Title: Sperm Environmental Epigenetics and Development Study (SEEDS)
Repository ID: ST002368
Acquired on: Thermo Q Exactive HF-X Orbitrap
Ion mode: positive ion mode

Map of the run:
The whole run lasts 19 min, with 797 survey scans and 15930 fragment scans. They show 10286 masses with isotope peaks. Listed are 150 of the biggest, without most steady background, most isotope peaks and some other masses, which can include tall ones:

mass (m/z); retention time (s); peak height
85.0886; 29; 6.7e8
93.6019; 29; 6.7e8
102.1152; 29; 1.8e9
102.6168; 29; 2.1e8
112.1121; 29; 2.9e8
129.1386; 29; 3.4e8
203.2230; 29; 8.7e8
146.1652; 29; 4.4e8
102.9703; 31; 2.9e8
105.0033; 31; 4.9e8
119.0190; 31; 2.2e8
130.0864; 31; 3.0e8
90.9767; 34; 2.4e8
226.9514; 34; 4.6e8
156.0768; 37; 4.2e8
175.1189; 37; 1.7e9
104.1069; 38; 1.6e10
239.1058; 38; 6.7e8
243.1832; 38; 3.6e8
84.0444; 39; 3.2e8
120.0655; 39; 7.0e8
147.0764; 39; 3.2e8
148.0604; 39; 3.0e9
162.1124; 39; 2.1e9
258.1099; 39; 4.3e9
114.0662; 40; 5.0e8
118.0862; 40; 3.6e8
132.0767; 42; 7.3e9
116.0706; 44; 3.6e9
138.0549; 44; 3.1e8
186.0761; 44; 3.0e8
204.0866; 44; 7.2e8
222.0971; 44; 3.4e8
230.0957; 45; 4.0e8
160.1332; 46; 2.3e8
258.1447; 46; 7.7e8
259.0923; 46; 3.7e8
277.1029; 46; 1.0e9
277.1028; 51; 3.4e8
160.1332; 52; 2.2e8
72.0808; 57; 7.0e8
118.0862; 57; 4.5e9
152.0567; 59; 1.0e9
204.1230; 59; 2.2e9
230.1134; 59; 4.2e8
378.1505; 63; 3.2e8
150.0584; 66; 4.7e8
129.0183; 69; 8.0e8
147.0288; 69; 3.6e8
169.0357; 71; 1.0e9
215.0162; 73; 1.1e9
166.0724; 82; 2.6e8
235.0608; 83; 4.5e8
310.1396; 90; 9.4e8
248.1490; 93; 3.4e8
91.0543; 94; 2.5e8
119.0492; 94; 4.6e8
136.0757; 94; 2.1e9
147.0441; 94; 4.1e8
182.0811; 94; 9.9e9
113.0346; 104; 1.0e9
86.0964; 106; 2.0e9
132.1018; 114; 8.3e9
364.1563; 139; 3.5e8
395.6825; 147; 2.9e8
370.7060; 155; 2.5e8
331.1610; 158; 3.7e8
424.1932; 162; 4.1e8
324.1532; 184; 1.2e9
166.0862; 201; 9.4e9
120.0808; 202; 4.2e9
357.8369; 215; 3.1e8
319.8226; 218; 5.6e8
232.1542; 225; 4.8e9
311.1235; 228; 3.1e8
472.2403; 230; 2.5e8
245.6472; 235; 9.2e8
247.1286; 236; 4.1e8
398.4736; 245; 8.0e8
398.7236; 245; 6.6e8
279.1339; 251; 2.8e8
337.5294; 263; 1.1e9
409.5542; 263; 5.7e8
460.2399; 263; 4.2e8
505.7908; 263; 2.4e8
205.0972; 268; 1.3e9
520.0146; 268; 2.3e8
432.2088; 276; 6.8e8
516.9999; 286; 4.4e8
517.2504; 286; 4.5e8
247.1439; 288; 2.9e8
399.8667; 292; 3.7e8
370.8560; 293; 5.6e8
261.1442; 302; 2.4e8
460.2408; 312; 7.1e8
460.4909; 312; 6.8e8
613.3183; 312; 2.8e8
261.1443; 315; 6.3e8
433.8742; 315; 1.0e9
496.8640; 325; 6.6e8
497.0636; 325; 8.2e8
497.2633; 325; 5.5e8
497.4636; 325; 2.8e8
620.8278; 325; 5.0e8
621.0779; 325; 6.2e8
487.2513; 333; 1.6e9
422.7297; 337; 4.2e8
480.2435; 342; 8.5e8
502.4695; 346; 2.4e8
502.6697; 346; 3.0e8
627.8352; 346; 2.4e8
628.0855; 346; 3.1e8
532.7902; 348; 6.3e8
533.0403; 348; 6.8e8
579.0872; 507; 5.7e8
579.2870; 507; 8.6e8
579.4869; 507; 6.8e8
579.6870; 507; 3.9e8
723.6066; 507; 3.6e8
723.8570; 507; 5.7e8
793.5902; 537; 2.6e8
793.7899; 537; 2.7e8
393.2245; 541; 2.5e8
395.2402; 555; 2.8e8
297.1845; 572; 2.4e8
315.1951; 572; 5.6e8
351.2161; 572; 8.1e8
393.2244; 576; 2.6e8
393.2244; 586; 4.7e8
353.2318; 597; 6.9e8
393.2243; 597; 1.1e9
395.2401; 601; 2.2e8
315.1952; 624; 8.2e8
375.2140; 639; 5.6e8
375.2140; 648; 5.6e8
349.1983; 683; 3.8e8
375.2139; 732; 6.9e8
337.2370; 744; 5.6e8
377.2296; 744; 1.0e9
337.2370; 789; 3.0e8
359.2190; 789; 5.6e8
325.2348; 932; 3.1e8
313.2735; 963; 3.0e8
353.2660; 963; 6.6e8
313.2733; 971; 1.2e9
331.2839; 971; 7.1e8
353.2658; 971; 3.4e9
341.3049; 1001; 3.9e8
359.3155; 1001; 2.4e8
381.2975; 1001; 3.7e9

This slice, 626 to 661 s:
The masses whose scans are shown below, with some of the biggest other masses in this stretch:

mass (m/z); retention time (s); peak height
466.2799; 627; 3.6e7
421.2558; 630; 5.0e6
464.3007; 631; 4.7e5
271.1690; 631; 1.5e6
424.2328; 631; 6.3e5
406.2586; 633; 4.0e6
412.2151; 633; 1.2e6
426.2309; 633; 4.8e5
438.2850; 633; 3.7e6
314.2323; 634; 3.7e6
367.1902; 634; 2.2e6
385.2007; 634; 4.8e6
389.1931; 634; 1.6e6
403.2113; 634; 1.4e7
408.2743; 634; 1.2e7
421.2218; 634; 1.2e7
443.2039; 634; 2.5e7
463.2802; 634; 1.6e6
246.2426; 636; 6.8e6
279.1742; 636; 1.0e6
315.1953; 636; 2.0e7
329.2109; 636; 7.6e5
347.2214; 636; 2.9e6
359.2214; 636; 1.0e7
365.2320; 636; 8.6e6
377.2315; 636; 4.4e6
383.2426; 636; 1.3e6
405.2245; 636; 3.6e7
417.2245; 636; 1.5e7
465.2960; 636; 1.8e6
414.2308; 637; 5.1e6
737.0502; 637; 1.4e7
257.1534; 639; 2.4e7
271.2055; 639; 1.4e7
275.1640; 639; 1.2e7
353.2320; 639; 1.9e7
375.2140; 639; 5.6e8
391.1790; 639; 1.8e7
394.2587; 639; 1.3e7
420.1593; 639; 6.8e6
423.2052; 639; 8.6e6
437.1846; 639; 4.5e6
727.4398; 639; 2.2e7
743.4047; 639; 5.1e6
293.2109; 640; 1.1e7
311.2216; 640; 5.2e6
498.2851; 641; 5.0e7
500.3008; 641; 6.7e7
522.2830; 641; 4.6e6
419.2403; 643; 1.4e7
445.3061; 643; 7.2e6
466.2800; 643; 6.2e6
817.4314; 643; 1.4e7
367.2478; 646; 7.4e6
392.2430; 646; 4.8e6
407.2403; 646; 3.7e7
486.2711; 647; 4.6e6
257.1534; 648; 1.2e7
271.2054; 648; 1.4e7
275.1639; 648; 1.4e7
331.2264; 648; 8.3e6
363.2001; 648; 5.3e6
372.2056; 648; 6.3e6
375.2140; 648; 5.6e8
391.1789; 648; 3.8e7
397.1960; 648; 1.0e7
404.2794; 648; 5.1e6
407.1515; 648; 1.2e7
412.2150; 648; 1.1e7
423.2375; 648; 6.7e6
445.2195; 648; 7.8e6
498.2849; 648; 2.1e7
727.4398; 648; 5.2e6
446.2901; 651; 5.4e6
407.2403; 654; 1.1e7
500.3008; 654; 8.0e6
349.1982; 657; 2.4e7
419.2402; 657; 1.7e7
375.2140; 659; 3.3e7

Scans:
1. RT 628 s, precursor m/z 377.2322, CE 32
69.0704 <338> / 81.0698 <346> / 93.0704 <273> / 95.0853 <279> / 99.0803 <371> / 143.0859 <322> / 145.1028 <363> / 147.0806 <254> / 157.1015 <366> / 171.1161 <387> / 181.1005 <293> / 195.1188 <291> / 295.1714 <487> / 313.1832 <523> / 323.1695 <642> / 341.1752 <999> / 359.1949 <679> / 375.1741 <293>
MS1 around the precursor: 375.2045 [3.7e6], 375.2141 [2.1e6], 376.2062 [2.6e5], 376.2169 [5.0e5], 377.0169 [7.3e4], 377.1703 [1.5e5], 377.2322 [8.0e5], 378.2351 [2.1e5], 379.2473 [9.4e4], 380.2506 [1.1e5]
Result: Ion formula probably C22H33O5+.

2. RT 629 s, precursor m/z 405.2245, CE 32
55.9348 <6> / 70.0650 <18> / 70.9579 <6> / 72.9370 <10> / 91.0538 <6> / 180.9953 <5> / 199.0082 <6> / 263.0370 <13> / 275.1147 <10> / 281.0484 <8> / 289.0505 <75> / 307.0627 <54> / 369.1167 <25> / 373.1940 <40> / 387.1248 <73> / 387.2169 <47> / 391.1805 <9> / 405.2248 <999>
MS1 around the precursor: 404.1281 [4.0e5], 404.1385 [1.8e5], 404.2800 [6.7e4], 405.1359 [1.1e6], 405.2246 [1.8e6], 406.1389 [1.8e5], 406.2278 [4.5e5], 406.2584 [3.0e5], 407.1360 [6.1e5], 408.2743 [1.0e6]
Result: Small ions: 91.0538 C7H7+, 70.0650 C4H8N+. No confident formula. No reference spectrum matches.

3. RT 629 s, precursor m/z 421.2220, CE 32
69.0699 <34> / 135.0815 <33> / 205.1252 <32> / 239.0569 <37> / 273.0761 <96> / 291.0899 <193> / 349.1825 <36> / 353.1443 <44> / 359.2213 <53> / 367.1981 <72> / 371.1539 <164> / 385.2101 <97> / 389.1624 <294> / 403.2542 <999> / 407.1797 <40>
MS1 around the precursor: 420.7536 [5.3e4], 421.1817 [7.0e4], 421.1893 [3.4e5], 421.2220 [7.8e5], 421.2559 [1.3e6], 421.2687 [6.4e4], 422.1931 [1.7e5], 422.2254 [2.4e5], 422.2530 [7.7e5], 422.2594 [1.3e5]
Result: Ion formula C23H33O7+; adduct and structure open. This scan alone may not settle the call. The spectrum may be mixed.

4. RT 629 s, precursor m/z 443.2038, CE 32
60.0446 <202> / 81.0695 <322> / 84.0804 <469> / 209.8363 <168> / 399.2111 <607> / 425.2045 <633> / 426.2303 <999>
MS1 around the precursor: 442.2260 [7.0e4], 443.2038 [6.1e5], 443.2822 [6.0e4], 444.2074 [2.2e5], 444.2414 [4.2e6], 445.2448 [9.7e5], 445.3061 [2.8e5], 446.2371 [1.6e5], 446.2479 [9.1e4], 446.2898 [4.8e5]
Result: Comes out with scan 3, and the two masses fit one molecule, C23H32O7, as [M+H]+ there and [M+Na]+ here. Going by this scan only: Small ions: 84.0804 C5H10N+, 81.0695 C6H9+, 60.0446 C2H6NO+. No confident formula. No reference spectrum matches.

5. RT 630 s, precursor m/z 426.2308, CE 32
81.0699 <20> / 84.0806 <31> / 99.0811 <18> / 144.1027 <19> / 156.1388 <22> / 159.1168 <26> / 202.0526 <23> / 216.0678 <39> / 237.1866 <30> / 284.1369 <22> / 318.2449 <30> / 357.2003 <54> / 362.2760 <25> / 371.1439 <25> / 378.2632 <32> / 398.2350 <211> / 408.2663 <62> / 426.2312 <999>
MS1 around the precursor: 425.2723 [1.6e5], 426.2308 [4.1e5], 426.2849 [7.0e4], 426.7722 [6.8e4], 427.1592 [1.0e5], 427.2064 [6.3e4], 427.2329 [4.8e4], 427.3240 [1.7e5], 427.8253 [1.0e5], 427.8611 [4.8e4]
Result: Small ions: 159.1168 C12H15+, 156.1388 C9H18NO+, 99.0811 C6H11O+, 84.0806 C5H10N+, 81.0699 C6H9+. No confident formula. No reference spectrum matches.

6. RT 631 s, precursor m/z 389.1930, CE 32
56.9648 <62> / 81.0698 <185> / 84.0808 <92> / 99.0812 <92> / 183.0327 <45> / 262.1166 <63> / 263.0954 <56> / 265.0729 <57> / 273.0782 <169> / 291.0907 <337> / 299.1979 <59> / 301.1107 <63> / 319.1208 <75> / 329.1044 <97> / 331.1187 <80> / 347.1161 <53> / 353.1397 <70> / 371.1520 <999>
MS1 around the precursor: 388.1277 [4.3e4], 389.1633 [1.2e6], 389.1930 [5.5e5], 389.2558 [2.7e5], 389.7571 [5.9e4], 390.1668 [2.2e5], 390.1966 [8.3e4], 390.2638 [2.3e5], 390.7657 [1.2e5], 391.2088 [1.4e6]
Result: Ion formula probably C20H30NaO6+. Another ion of the same compound would help confirm this. The spectrum may be mixed.

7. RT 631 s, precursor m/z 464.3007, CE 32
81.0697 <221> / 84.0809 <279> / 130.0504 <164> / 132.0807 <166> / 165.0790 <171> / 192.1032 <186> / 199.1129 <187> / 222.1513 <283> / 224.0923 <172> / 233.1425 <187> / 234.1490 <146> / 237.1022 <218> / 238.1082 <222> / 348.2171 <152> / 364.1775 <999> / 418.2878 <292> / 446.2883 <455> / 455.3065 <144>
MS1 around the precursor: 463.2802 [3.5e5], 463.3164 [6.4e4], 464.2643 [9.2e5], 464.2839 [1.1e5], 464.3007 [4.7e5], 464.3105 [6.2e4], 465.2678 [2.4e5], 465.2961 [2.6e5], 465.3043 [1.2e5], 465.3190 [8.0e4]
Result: Ion formula probably C26H42NO6+. The spectrum may be mixed.

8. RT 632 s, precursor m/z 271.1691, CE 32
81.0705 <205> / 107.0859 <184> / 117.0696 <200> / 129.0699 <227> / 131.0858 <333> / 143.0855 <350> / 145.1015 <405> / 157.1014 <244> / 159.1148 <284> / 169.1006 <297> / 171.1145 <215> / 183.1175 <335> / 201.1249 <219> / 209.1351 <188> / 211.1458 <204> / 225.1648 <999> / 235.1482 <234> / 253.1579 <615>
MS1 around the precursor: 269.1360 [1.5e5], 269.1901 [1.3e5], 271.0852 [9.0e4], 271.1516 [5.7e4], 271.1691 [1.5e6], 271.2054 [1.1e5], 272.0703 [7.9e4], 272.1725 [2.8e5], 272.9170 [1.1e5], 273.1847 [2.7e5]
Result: Precursor loses H2O to 253.1579, 2 H2O to 235.1482, CH2O2 to 225.1648. Small ions: 169.1006 C13H13+, 157.1014 C12H13+, 145.1015 C11H13+, 143.0855 C11H11+, 131.0858 C10H11+, 129.0699 C10H9+, 117.0696 C9H9+, 107.0859 C8H11+, 81.0705 C6H9+. No confident formula. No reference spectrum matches.

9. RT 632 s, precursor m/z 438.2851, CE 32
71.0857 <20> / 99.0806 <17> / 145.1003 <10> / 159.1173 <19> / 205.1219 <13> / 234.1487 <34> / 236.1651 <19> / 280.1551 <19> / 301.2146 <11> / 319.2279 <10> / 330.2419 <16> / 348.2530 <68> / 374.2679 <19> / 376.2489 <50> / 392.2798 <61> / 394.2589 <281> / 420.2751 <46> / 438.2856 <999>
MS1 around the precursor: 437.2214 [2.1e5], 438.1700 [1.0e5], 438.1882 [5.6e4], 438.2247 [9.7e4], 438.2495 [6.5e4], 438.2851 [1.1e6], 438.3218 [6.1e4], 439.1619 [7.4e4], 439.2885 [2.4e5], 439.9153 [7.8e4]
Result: Ion formula C24H40NO6+; adduct and structure open. Confidence 0.98. Likely class: Carboxylic acids and derivatives.
Peak assignments:
- m/z 71.0857 C5H11+
- m/z 99.0806 C6H11O+
- m/z 159.1173 C12H15+
- m/z 205.1219 C13H17O2+
- m/z 234.1487 C14H20NO2+
- m/z 236.1651 C14H22NO2+
- m/z 280.1551 C15H22NO4+ (C9H18O2 lost)
- m/z 330.2419 C21H32NO2+ (C3H8O4 lost)
- m/z 348.2530 C21H34NO3+ (C3H6O3 lost)
- m/z 374.2679 C23H36NO3+ (CH2O2 + H2O lost)
- m/z 376.2489 C22H34NO4+ (C2H6O2 lost)
- m/z 392.2798 C23H38NO4+ (CH2O2 lost)
- m/z 394.2589 C22H36NO5+ (C2H4O lost)
- m/z 420.2751 C24H38NO5+ (H2O lost)
- m/z 438.2856 C24H40NO6+ precursor

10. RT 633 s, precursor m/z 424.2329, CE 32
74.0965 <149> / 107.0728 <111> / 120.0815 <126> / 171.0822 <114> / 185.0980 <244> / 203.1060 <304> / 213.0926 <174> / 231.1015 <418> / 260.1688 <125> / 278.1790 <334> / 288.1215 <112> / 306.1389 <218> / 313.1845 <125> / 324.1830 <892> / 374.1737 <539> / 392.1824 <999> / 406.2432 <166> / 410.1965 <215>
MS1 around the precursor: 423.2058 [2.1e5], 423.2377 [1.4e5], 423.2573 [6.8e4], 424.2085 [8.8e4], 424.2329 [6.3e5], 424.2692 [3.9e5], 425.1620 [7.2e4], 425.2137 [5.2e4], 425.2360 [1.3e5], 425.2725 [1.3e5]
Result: Ion formula probably C22H34NO7+. Confidence 0.82.
Peak assignments:
- m/z 203.1060 C13H15O2+
- m/z 231.1015 C14H15O3+ (C8H19NO4 lost)
- m/z 288.1215 C13H20O7+•
- m/z 374.1737 C21H26O6+•
- m/z 392.1824 C21H28O7+•

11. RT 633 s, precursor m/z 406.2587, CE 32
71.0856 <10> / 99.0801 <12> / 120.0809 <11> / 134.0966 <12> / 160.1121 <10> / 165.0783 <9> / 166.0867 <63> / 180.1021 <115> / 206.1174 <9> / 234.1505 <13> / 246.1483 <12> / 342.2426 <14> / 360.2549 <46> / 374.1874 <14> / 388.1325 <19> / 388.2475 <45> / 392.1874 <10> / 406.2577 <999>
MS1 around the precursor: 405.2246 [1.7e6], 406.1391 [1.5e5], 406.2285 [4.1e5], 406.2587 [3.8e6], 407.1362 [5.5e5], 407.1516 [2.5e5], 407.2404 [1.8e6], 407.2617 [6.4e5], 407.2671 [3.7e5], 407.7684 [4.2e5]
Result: Ion formula probably C23H36NO5+. Confidence 0.70.
Peak assignments:
- m/z 71.0856 C5H11+
- m/z 99.0801 C6H11O+
- m/z 120.0809 C8H10N+
- m/z 134.0966 C9H12N+
- m/z 160.1121 C11H14N+
- m/z 166.0867 C9H12NO2+
- m/z 180.1021 C10H14NO2+
- m/z 206.1174 C12H16NO2+
- m/z 246.1483 C15H20NO2+ (C8H16O3 lost)
- m/z 342.2426 C22H32NO2+ (CH2O2 + H2O lost)
- m/z 360.2549 C22H34NO3+ (CH2O2 lost)
- m/z 388.2475 C23H34NO4+ (H2O lost)
- m/z 406.2577 C23H36NO5+ precursor

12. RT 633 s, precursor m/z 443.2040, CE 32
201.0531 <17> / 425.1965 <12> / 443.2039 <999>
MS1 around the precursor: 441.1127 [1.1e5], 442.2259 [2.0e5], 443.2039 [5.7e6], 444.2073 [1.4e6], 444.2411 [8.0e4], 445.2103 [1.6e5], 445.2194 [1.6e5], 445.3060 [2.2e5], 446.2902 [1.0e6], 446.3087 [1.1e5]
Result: Appears at about the same time as scan 3, and the two masses fit one molecule, C23H32O7, as [M+H]+ there and [M+Na]+ here. The ion is then C23H32NaO7+.
Peak assignments:
- m/z 201.0531 C10H10NaO3+
- m/z 443.2039 C23H32NaO7+ precursor

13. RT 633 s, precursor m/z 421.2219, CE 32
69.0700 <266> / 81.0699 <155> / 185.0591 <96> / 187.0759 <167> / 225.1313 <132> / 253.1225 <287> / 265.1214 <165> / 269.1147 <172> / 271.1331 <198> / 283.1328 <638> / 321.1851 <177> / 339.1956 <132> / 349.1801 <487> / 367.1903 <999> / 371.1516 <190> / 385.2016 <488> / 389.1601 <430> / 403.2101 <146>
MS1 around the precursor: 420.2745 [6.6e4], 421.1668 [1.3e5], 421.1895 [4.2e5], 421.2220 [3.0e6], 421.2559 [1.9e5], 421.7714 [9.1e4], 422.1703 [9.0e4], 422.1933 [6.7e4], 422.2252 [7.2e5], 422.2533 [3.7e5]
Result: Ion formula C23H33O7+; adduct and structure open. Confidence 0.93.
Peak assignments:
- m/z 69.0700 C5H9+
- m/z 81.0699 C6H9+
- m/z 185.0591 C12H9O2+
- m/z 187.0759 C12H11O2+
- m/z 271.1331 C17H19O3+ (C6H14O4 lost)
- m/z 321.1851 C22H25O2+
- m/z 339.1956 C22H27O3+
- m/z 349.1801 C23H25O3+
- m/z 367.1903 C23H27O4+ (3 H2O lost)
- m/z 385.2016 C23H29O5+ (2 H2O lost)

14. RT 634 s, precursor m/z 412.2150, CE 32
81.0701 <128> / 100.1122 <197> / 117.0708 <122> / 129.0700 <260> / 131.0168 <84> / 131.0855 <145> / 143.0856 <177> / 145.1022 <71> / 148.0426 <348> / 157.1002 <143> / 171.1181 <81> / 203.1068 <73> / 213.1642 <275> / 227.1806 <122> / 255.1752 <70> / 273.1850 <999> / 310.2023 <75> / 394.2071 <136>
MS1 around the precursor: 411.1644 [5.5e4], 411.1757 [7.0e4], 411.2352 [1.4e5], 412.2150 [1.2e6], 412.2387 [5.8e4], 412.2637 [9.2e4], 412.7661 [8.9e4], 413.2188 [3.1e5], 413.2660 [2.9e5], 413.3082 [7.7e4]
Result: C21H34NO5S+; most likely C21H33NO5S as [M+H]+. No structure assigned. Confidence 0.81.
Peak assignments:
- m/z 81.0701 C6H9+
- m/z 100.1122 C6H14N+
- m/z 117.0708 C9H9+
- m/z 129.0700 C10H9+
- m/z 131.0168 C5H7O2S+
- m/z 131.0855 C10H11+
- m/z 143.0856 C11H11+
- m/z 145.1022 C11H13+
- m/z 148.0426 C5H10NO2S+
- m/z 203.1068 C13H15O2+
- m/z 213.1642 C16H21+ (C5H13NO5S lost)
- m/z 227.1806 C17H23+ (C4H11NO5S lost)
- m/z 255.1752 C18H23O+
- m/z 273.1850 C18H25O2+ (C3H9NO3S lost)
- m/z 310.2023 C17H28NO4+ (C4H6OS lost)

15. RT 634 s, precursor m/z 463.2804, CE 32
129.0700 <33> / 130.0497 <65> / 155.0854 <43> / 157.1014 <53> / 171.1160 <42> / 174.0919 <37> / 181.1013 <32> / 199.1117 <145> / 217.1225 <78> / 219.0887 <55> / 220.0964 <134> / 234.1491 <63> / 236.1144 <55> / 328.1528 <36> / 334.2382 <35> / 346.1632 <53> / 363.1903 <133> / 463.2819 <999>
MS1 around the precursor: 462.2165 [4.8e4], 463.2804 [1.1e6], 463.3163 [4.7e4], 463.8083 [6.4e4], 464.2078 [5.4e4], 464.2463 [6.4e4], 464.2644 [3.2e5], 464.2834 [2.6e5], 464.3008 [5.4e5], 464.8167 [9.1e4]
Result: Formula C25H38N2O6 ([M+H]+), rings plus double bonds: 8. No structure assigned.
Peak assignments:
- m/z 129.0700 C10H9+
- m/z 130.0497 C5H8NO3+
- m/z 155.0854 C12H11+
- m/z 157.1014 C12H13+
- m/z 171.1160 C13H15+
- m/z 174.0919 C11H12NO+
- m/z 181.1013 C14H13+
- m/z 199.1117 C14H15O+
- m/z 217.1225 C14H17O2+
- m/z 219.0887 C12H13NO3+•
- m/z 220.0964 C12H14NO3+
- m/z 234.1491 C14H20NO2+
- m/z 334.2382 C20H32NO3+ (C5H7NO3 lost)
- m/z 363.1903 C19H27N2O5+ (C6H12O lost)
- m/z 463.2819 C25H39N2O6+ precursor

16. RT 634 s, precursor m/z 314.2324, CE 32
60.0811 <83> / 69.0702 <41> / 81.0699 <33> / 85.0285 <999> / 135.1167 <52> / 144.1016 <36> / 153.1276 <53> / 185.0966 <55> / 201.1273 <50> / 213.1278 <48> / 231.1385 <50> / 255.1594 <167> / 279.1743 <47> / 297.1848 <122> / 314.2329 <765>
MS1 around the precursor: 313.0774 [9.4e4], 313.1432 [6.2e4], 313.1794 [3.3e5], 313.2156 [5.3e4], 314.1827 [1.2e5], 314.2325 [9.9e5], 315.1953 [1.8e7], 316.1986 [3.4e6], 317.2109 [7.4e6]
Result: Fragments are those of a acylcarnitine. Mass fits CAR 10:1, C17H31NO4, as [M+H]+.
Peak assignments:
- m/z 60.0811 C3H10N+
- m/z 69.0702 C5H9+
- m/z 85.0285 C4H5O2+
- m/z 135.1167 C10H15+ (C7H17NO4 lost)
- m/z 153.1276 C10H17O+ (C7H15NO3 lost)
- m/z 201.1273 C14H17O+
- m/z 255.1594 C14H23O4+ (C3H9N lost)
- m/z 314.2329 C17H32NO4+ precursor

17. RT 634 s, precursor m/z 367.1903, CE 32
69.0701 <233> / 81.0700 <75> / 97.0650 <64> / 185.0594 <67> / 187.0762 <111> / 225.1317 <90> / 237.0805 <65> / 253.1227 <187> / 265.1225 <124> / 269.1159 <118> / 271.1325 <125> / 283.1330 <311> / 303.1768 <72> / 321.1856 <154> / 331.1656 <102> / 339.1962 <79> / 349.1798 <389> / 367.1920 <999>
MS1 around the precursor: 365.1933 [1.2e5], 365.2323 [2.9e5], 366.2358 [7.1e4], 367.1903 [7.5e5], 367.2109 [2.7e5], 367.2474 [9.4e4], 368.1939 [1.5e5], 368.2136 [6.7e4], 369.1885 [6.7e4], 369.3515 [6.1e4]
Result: Elutes with scan 13, which has this ion among its fragments, so it may be a piece formed before the scan. From this scan alone: Ion formula C23H27O4+; adduct and structure open. Confidence 0.99.
Peak assignments:
- m/z 69.0701 C5H9+
- m/z 81.0700 C6H9+
- m/z 97.0650 C6H9O+
- m/z 185.0594 C12H9O2+ (C11H18O2 lost)
- m/z 187.0762 C12H11O2+ (C11H16O2 lost)
- m/z 253.1227 C17H17O2+ (C6H10O2 lost)
- m/z 265.1225 C18H17O2+ (C5H10O2 lost)
- m/z 271.1325 C17H19O3+ (C6H8O lost)
- m/z 283.1330 C18H19O3+ (C5H8O lost)
- m/z 321.1856 C22H25O2+ (CH2O2 lost)
- m/z 339.1962 C22H27O3+ (CO lost)
- m/z 349.1798 C23H25O3+ (H2O lost)
- m/z 367.1920 C23H27O4+ precursor

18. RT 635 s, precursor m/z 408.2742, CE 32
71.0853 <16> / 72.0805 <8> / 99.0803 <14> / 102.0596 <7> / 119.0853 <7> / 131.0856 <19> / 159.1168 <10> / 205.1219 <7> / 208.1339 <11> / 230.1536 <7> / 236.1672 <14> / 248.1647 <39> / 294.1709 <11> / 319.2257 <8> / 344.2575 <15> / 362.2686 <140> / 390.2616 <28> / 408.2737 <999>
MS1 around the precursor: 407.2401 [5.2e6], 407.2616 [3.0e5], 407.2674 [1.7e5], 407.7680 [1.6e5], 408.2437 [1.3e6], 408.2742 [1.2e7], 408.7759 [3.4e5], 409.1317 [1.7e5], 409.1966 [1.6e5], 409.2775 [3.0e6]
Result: C23H38NO5+; most likely C23H37NO5 as [M+H]+. No structure assigned. Confidence 0.86.
Peak assignments:
- m/z 71.0853 C5H11+
- m/z 72.0805 C4H10N+
- m/z 99.0803 C6H11O+
- m/z 119.0853 C9H11+
- m/z 131.0856 C10H11+
- m/z 159.1168 C12H15+
- m/z 205.1219 C13H17O2+
- m/z 208.1339 C12H18NO2+
- m/z 230.1536 C15H20NO+ (C8H18O4 lost)
- m/z 248.1647 C15H22NO2+ (C8H16O3 lost)
- m/z 294.1709 C16H24NO4+ (C7H14O lost)
- m/z 344.2575 C22H34NO2+ (CH2O2 + H2O lost)
- m/z 362.2686 C22H36NO3+ (CH2O2 lost)
- m/z 408.2737 C23H38NO5+ precursor

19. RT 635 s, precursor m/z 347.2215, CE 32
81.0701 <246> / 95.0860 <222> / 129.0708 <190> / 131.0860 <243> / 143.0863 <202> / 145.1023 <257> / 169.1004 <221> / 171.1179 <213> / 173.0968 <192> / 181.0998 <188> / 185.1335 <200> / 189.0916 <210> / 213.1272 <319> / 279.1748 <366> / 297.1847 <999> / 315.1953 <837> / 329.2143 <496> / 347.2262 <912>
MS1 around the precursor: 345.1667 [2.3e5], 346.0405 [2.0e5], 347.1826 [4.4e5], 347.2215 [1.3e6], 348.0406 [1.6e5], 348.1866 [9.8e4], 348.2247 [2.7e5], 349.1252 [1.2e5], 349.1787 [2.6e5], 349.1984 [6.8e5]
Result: Precursor loses CH4O to 315.1953. Small ions: 131.0860 C10H11+, 95.0860 C7H11+, 81.0701 C6H9+. No confident formula. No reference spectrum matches.

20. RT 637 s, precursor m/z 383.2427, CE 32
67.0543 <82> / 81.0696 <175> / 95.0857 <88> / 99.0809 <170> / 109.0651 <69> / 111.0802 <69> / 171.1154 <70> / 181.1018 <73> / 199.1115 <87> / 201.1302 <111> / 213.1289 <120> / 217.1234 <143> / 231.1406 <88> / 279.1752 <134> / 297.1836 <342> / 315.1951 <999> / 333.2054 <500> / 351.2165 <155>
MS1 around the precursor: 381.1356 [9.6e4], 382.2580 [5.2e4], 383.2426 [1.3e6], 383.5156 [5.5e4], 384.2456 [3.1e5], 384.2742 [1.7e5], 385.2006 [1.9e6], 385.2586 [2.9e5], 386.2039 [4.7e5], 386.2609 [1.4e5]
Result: C21H35O6+; most likely C21H34O6 as [M+H]+. No structure assigned. Confidence 0.79.
Peak assignments:
- m/z 67.0543 C5H7+
- m/z 81.0696 C6H9+
- m/z 95.0857 C7H11+
- m/z 99.0809 C6H11O+
- m/z 109.0651 C7H9O+
- m/z 111.0802 C7H11O+
- m/z 181.1018 C14H13+
- m/z 199.1115 C14H15O+
- m/z 279.1752 C20H23O+
- m/z 315.1951 C20H27O3+
- m/z 333.2054 C20H29O4+
- m/z 351.2165 C20H31O5+ (CH4O lost)

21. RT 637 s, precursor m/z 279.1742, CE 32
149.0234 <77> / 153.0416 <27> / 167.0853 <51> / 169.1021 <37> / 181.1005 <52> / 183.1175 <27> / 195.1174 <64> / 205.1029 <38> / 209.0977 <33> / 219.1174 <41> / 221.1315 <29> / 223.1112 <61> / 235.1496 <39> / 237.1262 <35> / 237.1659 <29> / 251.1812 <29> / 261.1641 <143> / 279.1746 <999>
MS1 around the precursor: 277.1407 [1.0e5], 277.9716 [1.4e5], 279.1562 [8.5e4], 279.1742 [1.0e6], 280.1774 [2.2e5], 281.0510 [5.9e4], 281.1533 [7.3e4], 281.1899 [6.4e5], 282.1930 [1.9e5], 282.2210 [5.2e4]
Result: Comes out with scan 20, whose fragments include this mass, so it may be a piece broken off in the ion source. Going by this scan only: A weak lead: FA 20:8, C20H24O2, [M+H-H2O]+. Confidence 0.53.
Peak assignments:
- m/z 167.0853 C13H11+ (C7H12O lost)
- m/z 169.1021 C13H13+ (C7H10O lost)
- m/z 181.1005 C14H13+ (C6H10O lost)
- m/z 183.1175 C14H15+ (C6H8O lost)
- m/z 195.1174 C15H15+ (C5H8O lost)
- m/z 219.1174 C17H15+ (C3H8O lost)
- m/z 223.1112 C16H15O+ (C4H8 lost)
- m/z 261.1641 C20H21+ (H2O lost)
- m/z 279.1746 C20H23O+ precursor

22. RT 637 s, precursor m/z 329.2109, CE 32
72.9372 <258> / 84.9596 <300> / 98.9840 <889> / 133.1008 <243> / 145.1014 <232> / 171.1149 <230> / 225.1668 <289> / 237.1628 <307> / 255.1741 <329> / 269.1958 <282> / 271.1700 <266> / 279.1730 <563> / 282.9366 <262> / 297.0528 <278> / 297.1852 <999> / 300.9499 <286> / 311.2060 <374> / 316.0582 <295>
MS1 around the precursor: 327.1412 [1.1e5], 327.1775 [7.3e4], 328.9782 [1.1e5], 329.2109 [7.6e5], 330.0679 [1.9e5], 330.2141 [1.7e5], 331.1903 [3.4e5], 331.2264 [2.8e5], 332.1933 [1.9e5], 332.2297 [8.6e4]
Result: Precursor loses CH4O to 297.1852. Small ions: 145.1014 C11H13+, 133.1008 C10H13+. No confident formula. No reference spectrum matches.

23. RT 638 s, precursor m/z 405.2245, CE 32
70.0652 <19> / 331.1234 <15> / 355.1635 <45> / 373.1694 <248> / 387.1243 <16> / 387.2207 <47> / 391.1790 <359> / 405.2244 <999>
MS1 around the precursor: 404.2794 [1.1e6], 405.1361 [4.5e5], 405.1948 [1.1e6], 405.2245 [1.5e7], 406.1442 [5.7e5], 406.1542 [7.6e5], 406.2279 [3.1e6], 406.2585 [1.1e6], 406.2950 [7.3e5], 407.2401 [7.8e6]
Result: Elutes with scan 20, and together they fit one molecule, C21H34O6, as [M+H]+ there and [M+Na]+ here. So this ion is probably C21H34NaO6+.

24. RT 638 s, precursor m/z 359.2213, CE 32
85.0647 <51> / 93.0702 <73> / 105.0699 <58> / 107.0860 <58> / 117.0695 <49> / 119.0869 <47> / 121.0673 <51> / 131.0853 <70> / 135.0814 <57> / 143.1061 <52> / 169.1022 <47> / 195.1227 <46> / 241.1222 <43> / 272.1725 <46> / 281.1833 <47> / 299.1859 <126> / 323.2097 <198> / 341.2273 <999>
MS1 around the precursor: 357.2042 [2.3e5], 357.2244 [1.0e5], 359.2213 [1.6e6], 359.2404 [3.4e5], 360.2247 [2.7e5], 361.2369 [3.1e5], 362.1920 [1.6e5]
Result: Ion formula C22H31O4+; adduct and structure open. This scan alone may not settle the call.

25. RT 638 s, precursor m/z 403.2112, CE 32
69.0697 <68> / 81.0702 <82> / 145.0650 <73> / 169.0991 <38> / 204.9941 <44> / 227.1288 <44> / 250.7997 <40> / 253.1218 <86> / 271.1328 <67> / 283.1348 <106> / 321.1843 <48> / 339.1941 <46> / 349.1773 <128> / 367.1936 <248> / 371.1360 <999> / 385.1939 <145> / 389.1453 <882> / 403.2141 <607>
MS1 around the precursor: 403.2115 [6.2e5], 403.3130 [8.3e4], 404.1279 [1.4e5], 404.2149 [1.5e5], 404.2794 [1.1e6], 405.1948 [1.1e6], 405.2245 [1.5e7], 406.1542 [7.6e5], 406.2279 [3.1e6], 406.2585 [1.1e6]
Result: Appears at about the same time as scan 3, and together they fit one molecule, C23H32O7, as [M+H]+ there and [M+H-H2O]+ here. So this ion is probably C23H31O6+.

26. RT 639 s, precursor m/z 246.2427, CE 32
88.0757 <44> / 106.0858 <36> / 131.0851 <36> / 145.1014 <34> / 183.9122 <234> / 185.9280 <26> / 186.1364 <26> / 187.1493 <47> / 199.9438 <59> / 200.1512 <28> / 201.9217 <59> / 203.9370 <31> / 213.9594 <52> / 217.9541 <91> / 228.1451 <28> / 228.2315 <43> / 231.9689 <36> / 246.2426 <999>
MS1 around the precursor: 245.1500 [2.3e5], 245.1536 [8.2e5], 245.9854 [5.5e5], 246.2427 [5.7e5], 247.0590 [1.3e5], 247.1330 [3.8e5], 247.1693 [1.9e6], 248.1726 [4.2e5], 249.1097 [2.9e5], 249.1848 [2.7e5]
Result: Ion formula C14H32NO2+; adduct and structure open.

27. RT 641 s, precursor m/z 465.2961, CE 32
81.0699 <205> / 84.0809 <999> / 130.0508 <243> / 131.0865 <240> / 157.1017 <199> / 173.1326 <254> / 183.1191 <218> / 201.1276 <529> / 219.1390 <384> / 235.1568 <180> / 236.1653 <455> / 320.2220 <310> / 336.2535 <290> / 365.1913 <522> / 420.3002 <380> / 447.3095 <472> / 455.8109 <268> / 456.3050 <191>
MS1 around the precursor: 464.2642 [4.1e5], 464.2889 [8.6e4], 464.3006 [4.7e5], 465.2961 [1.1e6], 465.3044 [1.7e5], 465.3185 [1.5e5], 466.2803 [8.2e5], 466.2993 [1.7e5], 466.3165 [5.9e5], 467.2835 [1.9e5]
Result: Ion formula probably C25H41N2O6+. This scan alone may not settle the call. Confidence 0.79.
Peak assignments:
- m/z 81.0699 C6H9+
- m/z 84.0809 C5H10N+
- m/z 130.0508 C5H8NO3+
- m/z 131.0865 C10H11+
- m/z 157.1017 C12H13+
- m/z 173.1326 C13H17+
- m/z 201.1276 C14H17O+
- m/z 219.1390 C14H19O2+
- m/z 235.1568 C14H21NO2+•
- m/z 236.1653 C14H22NO2+
- m/z 320.2220 C19H30NO3+ (C6H11NO3 lost)
- m/z 336.2535 C20H34NO3+ (C5H7NO3 lost)

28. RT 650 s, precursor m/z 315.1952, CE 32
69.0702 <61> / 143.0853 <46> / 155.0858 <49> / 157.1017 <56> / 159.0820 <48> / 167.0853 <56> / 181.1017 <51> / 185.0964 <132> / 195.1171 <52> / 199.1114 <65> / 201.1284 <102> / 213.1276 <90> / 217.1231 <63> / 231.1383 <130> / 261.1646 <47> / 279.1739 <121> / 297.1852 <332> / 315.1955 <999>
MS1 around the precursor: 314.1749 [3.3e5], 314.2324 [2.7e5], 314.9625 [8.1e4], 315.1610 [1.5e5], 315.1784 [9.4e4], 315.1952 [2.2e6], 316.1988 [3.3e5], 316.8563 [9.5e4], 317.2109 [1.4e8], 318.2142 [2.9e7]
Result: Ion formula C20H27O3+; adduct and structure open. Confidence 1.00.
Peak assignments:
- m/z 69.0702 C5H9+
- m/z 143.0853 C11H11+ (C9H16O3 lost)
- m/z 155.0858 C12H11+ (C8H16O3 lost)
- m/z 157.1017 C12H13+ (C8H14O3 lost)
- m/z 167.0853 C13H11+ (C7H16O3 lost)
- m/z 181.1017 C14H13+ (C6H14O3 lost)
- m/z 185.0964 C13H13O+ (C7H14O2 lost)
- m/z 195.1171 C15H15+ (C5H12O3 lost)
- m/z 199.1114 C14H15O+ (C6H12O2 lost)
- m/z 201.1284 C14H17O+ (C6H10O2 lost)
- m/z 213.1276 C15H17O+ (C5H10O2 lost)
- m/z 217.1231 C14H17O2+ (C6H10O lost)
- m/z 231.1383 C15H19O2+ (C5H8O lost)
- m/z 261.1646 C20H21+ (3 H2O lost)
- m/z 279.1739 C20H23O+ (2 H2O lost)
- m/z 297.1852 C20H25O2+ (H2O lost)
- m/z 315.1955 C20H27O3+ precursor

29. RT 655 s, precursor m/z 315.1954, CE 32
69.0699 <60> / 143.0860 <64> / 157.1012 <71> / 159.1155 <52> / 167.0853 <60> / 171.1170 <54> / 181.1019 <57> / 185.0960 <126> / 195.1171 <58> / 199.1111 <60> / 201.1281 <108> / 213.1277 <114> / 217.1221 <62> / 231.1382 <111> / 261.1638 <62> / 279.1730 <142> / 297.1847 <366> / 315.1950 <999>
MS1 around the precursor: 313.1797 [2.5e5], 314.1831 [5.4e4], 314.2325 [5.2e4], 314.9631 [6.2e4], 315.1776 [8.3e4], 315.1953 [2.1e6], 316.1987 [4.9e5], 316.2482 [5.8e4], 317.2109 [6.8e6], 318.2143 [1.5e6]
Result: Ion formula C20H27O3+; adduct and structure open. Confidence 1.00.
Structure candidates for C20H28O4 [M+H-H2O]+, most likely first:
- PGB3 (LMFA03010141), CCC=CCC(O)C=CC1=C(CC=CCCCC(=O)O)C(=O)CC1 15%
- none of these 85%
Peak assignments:
- m/z 69.0699 C5H9+
- m/z 143.0860 C11H11+ (C9H16O3 lost)
- m/z 157.1012 C12H13+ (C8H14O3 lost)
- m/z 167.0853 C13H11+ (C7H16O3 lost)
- m/z 171.1170 C13H15+ (C7H12O3 lost)
- m/z 181.1019 C14H13+ (C6H14O3 lost)
- m/z 185.0960 C13H13O+ (C7H14O2 lost)
- m/z 195.1171 C15H15+ (C5H12O3 lost)
- m/z 199.1111 C14H15O+ (C6H12O2 lost)
- m/z 201.1281 C14H17O+ (C6H10O2 lost)
- m/z 213.1277 C15H17O+ (C5H10O2 lost)
- m/z 217.1221 C14H17O2+ (C6H10O lost)
- m/z 231.1382 C15H19O2+ (C5H8O lost)
- m/z 261.1638 C20H21+ (3 H2O lost)
- m/z 297.1847 C20H25O2+ (H2O lost)
- m/z 315.1950 C20H27O3+ precursor

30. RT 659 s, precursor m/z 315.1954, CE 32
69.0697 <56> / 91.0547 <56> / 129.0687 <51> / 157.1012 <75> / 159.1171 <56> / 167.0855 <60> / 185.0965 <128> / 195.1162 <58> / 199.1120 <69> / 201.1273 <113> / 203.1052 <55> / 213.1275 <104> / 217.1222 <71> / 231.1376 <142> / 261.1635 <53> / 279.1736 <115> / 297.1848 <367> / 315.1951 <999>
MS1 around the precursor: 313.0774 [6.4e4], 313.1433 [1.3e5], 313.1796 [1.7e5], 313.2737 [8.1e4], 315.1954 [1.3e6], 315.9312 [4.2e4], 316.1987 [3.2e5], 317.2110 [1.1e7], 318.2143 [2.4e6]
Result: Ion formula C20H27O3+; adduct and structure open. Confidence 1.00.
Peak assignments:
- m/z 69.0697 C5H9+
- m/z 91.0547 C7H7+
- m/z 157.1012 C12H13+ (C8H14O3 lost)
- m/z 159.1171 C12H15+ (C8H12O3 lost)
- m/z 167.0855 C13H11+ (C7H16O3 lost)
- m/z 185.0965 C13H13O+ (C7H14O2 lost)
- m/z 195.1162 C15H15+ (C5H12O3 lost)
- m/z 199.1120 C14H15O+ (C6H12O2 lost)
- m/z 201.1273 C14H17O+ (C6H10O2 lost)
- m/z 213.1275 C15H17O+ (C5H10O2 lost)
- m/z 217.1222 C14H17O2+ (C6H10O lost)
- m/z 231.1376 C15H19O2+ (C5H8O lost)
- m/z 261.1635 C20H21+ (3 H2O lost)
- m/z 279.1736 C20H23O+ (2 H2O lost)
- m/z 297.1848 C20H25O2+ (H2O lost)
- m/z 315.1951 C20H27O3+ precursor

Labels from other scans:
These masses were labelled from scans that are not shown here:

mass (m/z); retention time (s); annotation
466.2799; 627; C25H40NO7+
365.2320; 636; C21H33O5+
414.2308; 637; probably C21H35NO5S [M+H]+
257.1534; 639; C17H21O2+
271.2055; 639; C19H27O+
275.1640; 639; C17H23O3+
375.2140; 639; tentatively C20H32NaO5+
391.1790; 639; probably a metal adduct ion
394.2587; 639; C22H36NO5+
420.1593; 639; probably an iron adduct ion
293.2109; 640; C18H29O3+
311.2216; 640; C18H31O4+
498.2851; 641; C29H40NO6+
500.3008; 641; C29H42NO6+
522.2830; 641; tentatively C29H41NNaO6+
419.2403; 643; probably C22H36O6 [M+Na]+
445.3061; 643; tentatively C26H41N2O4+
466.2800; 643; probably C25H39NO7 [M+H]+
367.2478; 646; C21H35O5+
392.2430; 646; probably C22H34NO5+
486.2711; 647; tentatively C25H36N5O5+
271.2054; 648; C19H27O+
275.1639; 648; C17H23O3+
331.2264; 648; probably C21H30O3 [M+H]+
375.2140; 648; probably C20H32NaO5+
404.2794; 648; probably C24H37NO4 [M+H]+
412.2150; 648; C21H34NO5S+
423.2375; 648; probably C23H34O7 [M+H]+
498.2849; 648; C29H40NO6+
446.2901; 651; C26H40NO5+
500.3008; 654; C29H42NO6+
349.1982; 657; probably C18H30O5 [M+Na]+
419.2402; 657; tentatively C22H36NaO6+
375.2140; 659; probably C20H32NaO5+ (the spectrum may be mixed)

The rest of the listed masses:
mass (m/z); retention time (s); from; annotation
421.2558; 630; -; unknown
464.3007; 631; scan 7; tentatively C26H42NO6+ (the spectrum may be mixed)
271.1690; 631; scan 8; unknown
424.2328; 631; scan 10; tentatively C22H34NO7+
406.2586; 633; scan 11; tentatively C23H36NO5+
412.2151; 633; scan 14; probably C21H33NO5S [M+H]+
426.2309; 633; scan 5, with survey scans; probably an isotope peak of 424.2328
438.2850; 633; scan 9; C24H40NO6+
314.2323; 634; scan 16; CAR 10:1, C17H31NO4 [M+H]+
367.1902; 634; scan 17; C23H27O4+
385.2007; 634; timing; probably [M+H-2H2O]+ of the molecule that gives 421.2218 (C23H32O7)
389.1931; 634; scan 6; tentatively C20H30NaO6+ (the spectrum may be mixed)
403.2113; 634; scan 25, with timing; probably [M+H-H2O]+ of the molecule that gives 421.2218 (C23H32O7)
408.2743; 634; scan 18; probably C23H37NO5 [M+H]+
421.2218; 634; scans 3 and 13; probably C23H33O7+ (the spectrum may be mixed), which with 443.2039, 403.2113 and 385.2007 fits [M+H]+ of C23H32O7
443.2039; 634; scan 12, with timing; probably [M+Na]+ of the molecule that gives 421.2218 (C23H32O7)
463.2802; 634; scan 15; probably C25H38N2O6 [M+H]+
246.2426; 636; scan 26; probably C14H32NO2+
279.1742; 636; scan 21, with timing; tentatively FA 20:8, C20H24O2 [M+H-H2O]+, though it may just be an in-source fragment of the molecule that gives 383.2426 (C21H34O6)
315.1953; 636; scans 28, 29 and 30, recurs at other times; C20H27O3+ (perhaps background, or a peak's tail)
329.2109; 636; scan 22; unknown
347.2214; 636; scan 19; unknown
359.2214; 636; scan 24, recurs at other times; probably C22H31O4+ (perhaps background, or a peak's tail)
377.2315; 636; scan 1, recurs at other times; tentatively C22H33O5+ (perhaps background, or a peak's tail)
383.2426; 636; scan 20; probably C21H34O6 [M+H]+
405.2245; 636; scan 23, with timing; probably [M+Na]+ of the molecule that gives 383.2426 (C21H34O6)
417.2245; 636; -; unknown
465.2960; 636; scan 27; tentatively C25H41N2O6+
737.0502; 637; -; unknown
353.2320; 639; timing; probably [M+H]+ of the molecule that gives 375.2140 (tentatively C20H32O5)
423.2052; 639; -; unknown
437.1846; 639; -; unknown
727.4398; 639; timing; probably [2M+Na]+ of the molecule that gives 375.2140 (tentatively C20H32O5)
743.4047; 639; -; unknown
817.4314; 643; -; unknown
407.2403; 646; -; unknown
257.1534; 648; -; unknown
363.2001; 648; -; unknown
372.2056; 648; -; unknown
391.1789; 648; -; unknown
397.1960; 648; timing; probably [M+2Na-H]+ of the molecule that gives 375.2140 (C20H32O5)
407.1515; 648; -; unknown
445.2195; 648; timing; probably [M+Na]+ of the molecule that gives 423.2375 (C23H34O7)
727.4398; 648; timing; probably [2M+Na]+ of the molecule that gives 375.2140 (C20H32O5)
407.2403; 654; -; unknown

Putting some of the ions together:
- At 634 s, 4 masses probably come from one molecule, C23H32O7: 421.2218 [M+H]+, 443.2039 [M+Na]+, 403.2113 [M+H-H2O]+ and 385.2007 [M+H-2H2O]+.
- At 636 s, 2 masses probably come from one molecule, C21H34O6: 383.2426 [M+H]+ and 405.2245 [M+Na]+.
- At 639 s, 3 masses probably come from one molecule, C20H32O5: 375.2140 [M+Na]+, 353.2320 [M+H]+ and 727.4398 [2M+Na]+.
- At 648 s, 2 masses probably come from one molecule, C23H34O7: 423.2375 [M+H]+ and 445.2195 [M+Na]+.
- At 648 s, 3 masses probably come from one molecule, C20H32O5: 375.2140 [M+Na]+, 397.1960 [M+2Na-H]+ and 727.4398 [2M+Na]+.